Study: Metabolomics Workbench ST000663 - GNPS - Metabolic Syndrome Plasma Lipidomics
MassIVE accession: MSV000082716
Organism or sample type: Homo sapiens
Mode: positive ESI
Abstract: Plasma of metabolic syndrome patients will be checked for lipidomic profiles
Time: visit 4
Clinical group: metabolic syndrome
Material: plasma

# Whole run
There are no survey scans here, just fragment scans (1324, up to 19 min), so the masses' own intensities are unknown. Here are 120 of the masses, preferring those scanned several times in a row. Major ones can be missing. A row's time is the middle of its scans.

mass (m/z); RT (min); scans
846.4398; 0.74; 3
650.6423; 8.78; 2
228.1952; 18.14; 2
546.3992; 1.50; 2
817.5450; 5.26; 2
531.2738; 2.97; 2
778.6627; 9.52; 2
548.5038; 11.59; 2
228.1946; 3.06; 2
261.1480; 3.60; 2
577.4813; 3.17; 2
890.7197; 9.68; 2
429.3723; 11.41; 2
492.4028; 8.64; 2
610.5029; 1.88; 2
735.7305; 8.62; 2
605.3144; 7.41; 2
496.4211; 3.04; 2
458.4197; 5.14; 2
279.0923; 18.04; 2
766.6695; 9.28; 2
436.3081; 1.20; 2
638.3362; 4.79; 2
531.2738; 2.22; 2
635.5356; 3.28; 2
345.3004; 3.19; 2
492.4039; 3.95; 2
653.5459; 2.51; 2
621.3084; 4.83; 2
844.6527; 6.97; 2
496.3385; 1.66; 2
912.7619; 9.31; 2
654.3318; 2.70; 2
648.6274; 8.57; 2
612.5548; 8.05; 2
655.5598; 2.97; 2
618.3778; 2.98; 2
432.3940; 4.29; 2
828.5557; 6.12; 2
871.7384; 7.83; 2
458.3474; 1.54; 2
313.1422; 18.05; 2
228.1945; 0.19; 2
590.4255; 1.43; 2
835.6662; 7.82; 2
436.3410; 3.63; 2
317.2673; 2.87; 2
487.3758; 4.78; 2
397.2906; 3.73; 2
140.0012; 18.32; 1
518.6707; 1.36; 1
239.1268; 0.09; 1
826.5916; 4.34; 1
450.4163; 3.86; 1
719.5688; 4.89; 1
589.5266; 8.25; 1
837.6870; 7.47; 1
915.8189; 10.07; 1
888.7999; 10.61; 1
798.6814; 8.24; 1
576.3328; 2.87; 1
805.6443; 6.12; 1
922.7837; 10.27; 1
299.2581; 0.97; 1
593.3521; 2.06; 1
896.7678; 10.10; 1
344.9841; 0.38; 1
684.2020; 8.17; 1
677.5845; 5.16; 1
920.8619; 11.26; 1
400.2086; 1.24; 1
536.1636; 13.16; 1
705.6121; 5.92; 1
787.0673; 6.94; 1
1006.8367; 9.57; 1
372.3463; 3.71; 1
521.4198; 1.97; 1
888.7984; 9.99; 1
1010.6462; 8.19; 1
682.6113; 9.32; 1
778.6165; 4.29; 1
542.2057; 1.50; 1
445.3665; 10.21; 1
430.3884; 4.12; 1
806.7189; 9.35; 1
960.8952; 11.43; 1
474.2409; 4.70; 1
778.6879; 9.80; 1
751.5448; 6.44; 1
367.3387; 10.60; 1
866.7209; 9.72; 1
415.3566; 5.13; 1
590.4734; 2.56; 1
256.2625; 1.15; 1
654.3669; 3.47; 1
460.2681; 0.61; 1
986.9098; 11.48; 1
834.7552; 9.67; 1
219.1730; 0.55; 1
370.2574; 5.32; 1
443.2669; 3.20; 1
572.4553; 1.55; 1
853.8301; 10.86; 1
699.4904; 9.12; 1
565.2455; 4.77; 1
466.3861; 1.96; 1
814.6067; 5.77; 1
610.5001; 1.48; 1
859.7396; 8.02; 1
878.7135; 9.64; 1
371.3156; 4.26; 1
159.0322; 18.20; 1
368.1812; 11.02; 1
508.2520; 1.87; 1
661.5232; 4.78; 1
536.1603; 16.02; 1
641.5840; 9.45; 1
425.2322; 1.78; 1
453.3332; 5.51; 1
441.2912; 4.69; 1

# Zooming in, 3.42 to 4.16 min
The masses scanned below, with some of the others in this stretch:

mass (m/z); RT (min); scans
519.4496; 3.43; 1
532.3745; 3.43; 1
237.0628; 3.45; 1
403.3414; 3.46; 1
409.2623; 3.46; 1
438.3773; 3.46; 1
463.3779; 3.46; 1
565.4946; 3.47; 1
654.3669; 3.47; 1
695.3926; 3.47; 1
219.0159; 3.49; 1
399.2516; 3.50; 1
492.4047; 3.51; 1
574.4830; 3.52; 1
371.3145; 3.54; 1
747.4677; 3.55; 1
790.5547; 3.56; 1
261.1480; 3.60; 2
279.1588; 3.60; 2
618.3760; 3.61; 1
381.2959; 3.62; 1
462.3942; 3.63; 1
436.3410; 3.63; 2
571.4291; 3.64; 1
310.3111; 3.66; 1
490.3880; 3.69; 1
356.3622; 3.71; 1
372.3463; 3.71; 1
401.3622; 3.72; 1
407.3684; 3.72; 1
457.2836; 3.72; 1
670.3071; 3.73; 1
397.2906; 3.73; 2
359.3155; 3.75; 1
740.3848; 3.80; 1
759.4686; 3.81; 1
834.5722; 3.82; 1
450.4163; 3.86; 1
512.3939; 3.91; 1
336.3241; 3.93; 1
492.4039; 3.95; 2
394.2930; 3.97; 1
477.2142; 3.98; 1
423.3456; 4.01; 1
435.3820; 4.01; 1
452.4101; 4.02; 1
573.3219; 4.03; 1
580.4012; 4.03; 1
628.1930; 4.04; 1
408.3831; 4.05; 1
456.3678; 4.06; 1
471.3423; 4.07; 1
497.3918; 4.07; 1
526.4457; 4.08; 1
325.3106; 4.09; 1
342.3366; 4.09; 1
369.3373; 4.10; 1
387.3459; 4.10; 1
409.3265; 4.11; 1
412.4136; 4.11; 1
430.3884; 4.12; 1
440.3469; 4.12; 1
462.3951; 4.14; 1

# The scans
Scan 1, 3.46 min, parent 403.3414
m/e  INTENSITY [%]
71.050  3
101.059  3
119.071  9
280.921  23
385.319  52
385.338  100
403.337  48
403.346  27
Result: Composition C23H47O5+; not identified further. This scan alone may not settle the call.

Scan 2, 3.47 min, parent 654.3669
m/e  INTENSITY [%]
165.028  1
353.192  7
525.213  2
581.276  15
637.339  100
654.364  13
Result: Losses from the precursor: NH3 to 637.339. Ranked ion formulas (unconfirmed): C34H56NO9S+ 0.23; C37H52NO9+ 0.10. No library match.

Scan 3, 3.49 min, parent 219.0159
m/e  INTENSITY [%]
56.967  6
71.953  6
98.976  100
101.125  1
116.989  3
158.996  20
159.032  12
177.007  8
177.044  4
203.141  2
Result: Likely metal adduct ion. Estimated probability 0.66.

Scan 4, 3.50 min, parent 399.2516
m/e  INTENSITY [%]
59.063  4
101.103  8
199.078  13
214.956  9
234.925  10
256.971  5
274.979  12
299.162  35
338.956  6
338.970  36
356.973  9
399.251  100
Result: Best ion formula, uncertain: C18H40O7P+.

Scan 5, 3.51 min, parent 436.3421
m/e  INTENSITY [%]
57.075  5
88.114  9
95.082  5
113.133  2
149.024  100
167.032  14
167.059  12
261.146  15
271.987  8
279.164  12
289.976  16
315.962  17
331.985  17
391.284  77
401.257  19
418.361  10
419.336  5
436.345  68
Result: Best ion formula, uncertain: C26H46NO4+. This scan alone may not settle the call. Estimated probability 0.86.
Peak formulas, by exact mass:
149.024 = C8H5O3+
167.059 = C8H9NO3+•
391.284 = C24H39O4+ loss of C2H7N
436.345 = precursor
Ranked candidates for C26H42O4 [M+NH4]+:
Dinonyl phthalate, CCCCCCCCCOC(=O)c1ccccc1C(=O)OCCCCCCCCC 18%
2-octadecoxycarbonylbenzoic acid, CCCCCCCCCCCCCCCCCCOC(=O)c1ccccc1C(=O)O 5%
Octyl decyl phthalate, CCCCCCCCCCOC(=O)c1ccccc1C(=O)OCCCCCCCC 4%
2-(16-methylheptadecan-7-yloxycarbonyl)benzoic acid, CCCCCCC(CCCCCCCCC(C)C)OC(=O)c1ccccc1C(=O)O 3%
2-(11-methylheptadecoxycarbonyl)benzoic acid, CCCCCCC(C)CCCCCCCCCCOC(=O)c1ccccc1C(=O)O 3%
other 67%

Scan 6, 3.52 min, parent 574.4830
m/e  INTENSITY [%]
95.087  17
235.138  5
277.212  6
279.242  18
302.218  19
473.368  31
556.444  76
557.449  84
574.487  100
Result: Composition C36H64NO4+; not identified further. This scan alone may not settle the call.

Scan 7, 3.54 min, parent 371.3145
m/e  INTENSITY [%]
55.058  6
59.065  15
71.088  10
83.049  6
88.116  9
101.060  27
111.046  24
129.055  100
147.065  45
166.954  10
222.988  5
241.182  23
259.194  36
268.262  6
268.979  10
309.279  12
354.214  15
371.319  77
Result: Composition C22H43O4+; not identified further. This scan alone may not settle the call. Estimated probability 0.96.
Peak formulas, by exact mass:
83.049 = C5H7O+
101.060 = C5H9O2+
129.055 = C6H9O3+
147.065 = C6H11O4+
241.182 = C14H25O3+
309.279 = C20H37O2+ loss of C2H6O2
371.319 = precursor

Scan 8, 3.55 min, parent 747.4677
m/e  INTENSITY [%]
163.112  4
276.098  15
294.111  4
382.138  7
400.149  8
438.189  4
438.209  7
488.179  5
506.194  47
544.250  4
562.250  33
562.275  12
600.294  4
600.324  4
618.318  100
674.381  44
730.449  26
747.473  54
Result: Ranked ion formulas (unconfirmed): C48H63N2O5+ 0.10. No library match.

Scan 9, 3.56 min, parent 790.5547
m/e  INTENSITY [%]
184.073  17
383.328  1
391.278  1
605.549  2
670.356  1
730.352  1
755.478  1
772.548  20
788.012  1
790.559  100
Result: Best ion formula, uncertain: C42H81NO10P+. Estimated probability 0.69.
Peak formulas, by exact mass:
184.073 = C5H15NO4P+
605.549 = C39H73O4+
772.548 = C42H79NO9P+ loss of H2O
790.559 = precursor

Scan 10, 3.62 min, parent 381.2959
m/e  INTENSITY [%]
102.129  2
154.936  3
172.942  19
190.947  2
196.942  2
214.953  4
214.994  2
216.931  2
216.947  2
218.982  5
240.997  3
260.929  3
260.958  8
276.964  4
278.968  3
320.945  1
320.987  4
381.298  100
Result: Composition C21H42NaO4+; not identified further. This ion alone may not settle the call.

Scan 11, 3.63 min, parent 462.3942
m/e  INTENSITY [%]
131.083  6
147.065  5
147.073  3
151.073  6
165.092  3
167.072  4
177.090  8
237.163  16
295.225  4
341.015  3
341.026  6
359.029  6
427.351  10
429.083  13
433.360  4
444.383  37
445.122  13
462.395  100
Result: Best ion formula, uncertain: C29H52NO3+.

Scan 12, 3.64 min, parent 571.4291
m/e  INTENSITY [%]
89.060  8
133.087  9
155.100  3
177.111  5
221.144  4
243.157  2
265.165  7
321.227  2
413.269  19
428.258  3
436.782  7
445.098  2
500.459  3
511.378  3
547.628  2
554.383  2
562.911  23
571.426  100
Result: Low-mass fragments fit 133.087 C6H13O3+, 89.060 C4H9O2+. Often a marker: 133.087 (polyethylene glycol unit), 89.060 (polyethylene glycol unit); isomers are possible. No formula scored well. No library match.

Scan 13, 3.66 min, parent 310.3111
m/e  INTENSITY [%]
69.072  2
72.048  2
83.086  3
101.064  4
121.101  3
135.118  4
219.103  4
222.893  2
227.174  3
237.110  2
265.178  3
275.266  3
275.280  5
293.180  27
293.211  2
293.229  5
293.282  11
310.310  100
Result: Best ion formula, uncertain: C20H40NO+. This scan alone may not settle the call.

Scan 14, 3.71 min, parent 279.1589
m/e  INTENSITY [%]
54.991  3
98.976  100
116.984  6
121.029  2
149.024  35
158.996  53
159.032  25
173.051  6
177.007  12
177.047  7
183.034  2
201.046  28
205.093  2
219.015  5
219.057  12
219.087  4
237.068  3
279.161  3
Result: Probably not a sample metabolite as such: calcium adduct ion, CaC10H27N2O4+. Estimated probability 0.73.

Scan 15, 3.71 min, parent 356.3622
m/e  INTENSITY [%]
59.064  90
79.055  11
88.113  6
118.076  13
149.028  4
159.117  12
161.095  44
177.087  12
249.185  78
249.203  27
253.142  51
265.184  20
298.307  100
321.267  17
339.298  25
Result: Low-mass fragments fit 88.113 C5H14N+, 79.055 C6H7+. No formula scored well. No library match.

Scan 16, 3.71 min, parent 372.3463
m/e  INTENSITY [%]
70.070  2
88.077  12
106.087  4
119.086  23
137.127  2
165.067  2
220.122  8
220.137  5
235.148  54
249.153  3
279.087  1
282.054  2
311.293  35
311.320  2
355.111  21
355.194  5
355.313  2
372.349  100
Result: Low-mass fragments fit 119.086 C9H11+, 106.087 C4H12NO2+, 88.077 C4H10NO+. No formula scored well. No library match.

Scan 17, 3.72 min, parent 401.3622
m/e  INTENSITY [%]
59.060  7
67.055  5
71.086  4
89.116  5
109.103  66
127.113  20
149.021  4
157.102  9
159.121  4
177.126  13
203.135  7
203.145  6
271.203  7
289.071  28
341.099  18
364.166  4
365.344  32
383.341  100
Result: Composition C24H49O4+; not identified further. This scan alone may not settle the call.

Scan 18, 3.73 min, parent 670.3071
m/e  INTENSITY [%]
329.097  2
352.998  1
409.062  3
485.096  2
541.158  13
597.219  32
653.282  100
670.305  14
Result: Losses from the precursor: NH3 to 653.282. Ranked ion formulas (unconfirmed): C32H48NO14+ 0.70. Top candidate: [M+NH4]+ of C32H44O14. Assuming C32H48NO14+: fragments: 653.282 C32H45O14+, 597.219 C28H37O14+, 541.158 C24H29O14+. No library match.

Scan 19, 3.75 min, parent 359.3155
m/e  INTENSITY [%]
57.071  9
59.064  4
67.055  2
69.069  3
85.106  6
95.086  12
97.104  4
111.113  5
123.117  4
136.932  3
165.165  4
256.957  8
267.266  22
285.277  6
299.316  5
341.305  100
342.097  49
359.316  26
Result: Ion C21H43O4+, likely [M+H]+ of C21H42O4; structure open. This scan alone may not settle the call. Estimated probability 0.76.
Peak formulas, by exact mass:
57.071 = C4H9+
95.086 = C7H11+
341.305 = C21H41O3+ loss of H2O
359.316 = precursor

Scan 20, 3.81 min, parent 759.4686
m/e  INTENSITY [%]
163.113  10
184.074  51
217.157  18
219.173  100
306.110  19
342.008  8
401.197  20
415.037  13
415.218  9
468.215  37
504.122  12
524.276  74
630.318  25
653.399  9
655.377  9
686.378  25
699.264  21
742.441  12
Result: Losses from the precursor: NH3 to 742.441. Low-mass fragments fit 163.113 C11H15O+. Ranked ion formulas (unconfirmed): C44H63N4O7+ 0.09. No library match.

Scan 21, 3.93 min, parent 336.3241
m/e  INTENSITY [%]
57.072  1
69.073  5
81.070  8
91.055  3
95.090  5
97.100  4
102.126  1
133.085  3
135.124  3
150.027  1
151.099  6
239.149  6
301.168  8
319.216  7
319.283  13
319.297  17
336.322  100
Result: Losses from the precursor: NH3 to 319.297. Low-mass fragments fit 91.055 C7H7+, 81.070 C6H9+. Often a marker: 91.055 (benzyl or tropylium); isomers are possible. No formula scored well. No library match.

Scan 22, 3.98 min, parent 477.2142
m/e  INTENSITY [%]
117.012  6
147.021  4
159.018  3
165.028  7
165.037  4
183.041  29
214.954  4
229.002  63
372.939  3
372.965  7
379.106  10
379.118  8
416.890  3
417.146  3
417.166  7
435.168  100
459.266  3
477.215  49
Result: Best ion formula, uncertain: C22H39O7P2+. Estimated probability 0.74.
Peak formulas, by exact mass:
147.021 = C5H8O3P+
229.002 = C5H11O6P2+
379.106 = C15H25O7P2+ loss of C7H14
435.168 = C19H33O7P2+ loss of C3H6
477.215 = precursor

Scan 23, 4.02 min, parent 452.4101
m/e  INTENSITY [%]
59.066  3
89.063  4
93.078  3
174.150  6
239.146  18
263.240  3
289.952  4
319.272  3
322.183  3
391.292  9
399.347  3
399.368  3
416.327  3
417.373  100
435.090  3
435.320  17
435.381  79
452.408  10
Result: Losses from the precursor: H2O + NH3 to 417.373. Ranked ion formulas (unconfirmed): C28H54NO3+ 0.85. Assuming C28H54NO3+: peaks explained: 435.381 C28H51O3+, 417.373 C28H49O2+, 174.150 C9H20NO2+. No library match.

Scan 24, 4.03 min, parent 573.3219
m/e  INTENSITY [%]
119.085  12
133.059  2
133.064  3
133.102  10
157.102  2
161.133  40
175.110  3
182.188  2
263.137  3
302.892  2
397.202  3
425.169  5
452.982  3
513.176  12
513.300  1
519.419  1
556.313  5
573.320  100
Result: Low-mass fragments fit 161.133 C12H17+, 133.102 C10H13+. No formula scored well. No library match.

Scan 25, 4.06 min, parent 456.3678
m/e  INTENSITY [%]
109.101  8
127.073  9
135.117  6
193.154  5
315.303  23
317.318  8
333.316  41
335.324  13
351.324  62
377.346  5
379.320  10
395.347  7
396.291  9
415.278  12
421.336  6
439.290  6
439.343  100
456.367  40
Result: Ion C26H50NO5+, likely [M+NH4]+ of C26H46O5; structure open. Estimated probability 0.87.
Peak formulas, by exact mass:
109.101 = C8H13+
135.117 = C10H15+
315.303 = C23H39+
333.316 = C23H41O+
351.324 = C23H43O2+
379.320 = C24H43O3+ loss of C2H7NO2
439.343 = C26H47O5+ loss of NH3
456.367 = precursor
Ranked candidates for C26H46O5 [M+NH4]+:
CCCCCCCCCCCCCCCCCC=C1CC(CO)(COC(C)=O)OC1=O 23%
other 77%

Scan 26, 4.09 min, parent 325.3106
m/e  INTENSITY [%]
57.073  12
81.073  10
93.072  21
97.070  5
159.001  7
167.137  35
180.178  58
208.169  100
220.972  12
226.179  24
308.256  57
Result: Best ion formula, uncertain: C21H41O2+. This ion alone may not settle the call.

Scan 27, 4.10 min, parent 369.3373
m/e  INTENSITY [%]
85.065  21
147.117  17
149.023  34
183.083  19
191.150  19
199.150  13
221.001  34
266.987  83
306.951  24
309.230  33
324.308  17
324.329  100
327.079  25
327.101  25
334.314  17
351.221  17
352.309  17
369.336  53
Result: Low-mass fragments fit 147.117 C11H15+. No formula scored well. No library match.

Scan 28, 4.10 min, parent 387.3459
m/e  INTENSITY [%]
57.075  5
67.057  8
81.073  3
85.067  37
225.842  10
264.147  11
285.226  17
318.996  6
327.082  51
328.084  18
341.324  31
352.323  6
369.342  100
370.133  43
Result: Composition C23H47O4+; not identified further. This scan alone may not settle the call.

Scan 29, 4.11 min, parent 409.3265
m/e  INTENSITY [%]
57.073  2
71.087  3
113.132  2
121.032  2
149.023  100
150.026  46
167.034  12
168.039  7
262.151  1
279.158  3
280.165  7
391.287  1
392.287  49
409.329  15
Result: Best ion formula, uncertain: C23H46NaO4+. This ion alone may not settle the call.

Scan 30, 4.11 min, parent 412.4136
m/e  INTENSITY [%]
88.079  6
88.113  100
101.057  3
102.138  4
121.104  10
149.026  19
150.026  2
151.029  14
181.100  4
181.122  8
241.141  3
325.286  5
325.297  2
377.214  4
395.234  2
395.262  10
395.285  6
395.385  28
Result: Low-mass fragments fit 88.113 C5H14N+. Ranked ion formulas (unconfirmed): C26H54NO2+ 0.69. Top candidate: [M+H]+ of C26H53NO2. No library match.

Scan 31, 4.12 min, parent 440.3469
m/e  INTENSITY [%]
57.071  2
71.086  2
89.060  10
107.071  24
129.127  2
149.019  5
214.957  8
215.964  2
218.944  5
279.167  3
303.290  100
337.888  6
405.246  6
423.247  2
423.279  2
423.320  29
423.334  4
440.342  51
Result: Losses from the precursor: NH3 to 423.320. Ranked ion formulas (unconfirmed): C24H46N3O4+ 0.92. Top candidate: [M+H]+ of C24H45N3O4. Assuming C24H46N3O4+: fragments: 423.320 C24H43N2O4+, 303.290 C18H39O3+, 107.071 C4H11O3+. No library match.

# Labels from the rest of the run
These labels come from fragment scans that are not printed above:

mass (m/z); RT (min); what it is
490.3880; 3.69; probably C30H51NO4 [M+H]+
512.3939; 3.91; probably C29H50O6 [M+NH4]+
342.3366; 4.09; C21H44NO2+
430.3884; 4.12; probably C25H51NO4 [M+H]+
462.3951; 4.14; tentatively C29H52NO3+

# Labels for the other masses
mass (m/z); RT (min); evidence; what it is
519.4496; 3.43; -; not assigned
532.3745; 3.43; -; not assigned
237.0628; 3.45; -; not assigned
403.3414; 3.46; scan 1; probably C23H47O5+
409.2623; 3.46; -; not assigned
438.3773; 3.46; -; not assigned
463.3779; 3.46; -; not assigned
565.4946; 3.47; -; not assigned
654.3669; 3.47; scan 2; not assigned
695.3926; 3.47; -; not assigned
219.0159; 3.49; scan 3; probably a metal adduct ion
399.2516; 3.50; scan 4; tentatively C18H40O7P+
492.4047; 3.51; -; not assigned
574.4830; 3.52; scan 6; probably C36H64NO4+
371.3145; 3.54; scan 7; probably C22H43O4+
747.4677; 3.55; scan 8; not assigned
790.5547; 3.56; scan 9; tentatively C42H81NO10P+
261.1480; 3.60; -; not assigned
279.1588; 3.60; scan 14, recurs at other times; probably a calcium adduct ion (perhaps background, or a peak's tail)
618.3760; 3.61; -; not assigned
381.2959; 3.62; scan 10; probably C21H42NaO4+
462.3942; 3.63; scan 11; tentatively C29H52NO3+
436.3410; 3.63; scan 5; tentatively C26H46NO4+
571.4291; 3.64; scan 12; not assigned
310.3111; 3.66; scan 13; tentatively C20H40NO+
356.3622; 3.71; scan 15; not assigned
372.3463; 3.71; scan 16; not assigned
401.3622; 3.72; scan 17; probably C24H49O4+
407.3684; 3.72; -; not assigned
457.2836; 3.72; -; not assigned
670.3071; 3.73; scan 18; not assigned
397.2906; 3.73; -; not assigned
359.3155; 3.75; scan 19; probably C21H42O4 [M+H]+
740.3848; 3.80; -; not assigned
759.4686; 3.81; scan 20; not assigned
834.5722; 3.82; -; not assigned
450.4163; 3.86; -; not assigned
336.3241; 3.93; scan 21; not assigned
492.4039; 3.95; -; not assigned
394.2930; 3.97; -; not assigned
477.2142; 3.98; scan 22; tentatively C22H39O7P2+
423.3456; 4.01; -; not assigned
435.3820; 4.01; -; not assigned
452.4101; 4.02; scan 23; not assigned
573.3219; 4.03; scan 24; not assigned
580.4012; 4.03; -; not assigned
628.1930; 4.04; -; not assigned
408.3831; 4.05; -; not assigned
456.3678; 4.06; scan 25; probably C26H46O5 [M+NH4]+
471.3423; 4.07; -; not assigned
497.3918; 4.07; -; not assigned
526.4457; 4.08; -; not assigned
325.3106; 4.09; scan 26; tentatively C21H41O2+
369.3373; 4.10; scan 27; not assigned
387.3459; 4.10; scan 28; probably C23H47O4+
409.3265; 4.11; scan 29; tentatively C23H46NaO4+
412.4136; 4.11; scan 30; not assigned
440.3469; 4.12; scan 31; not assigned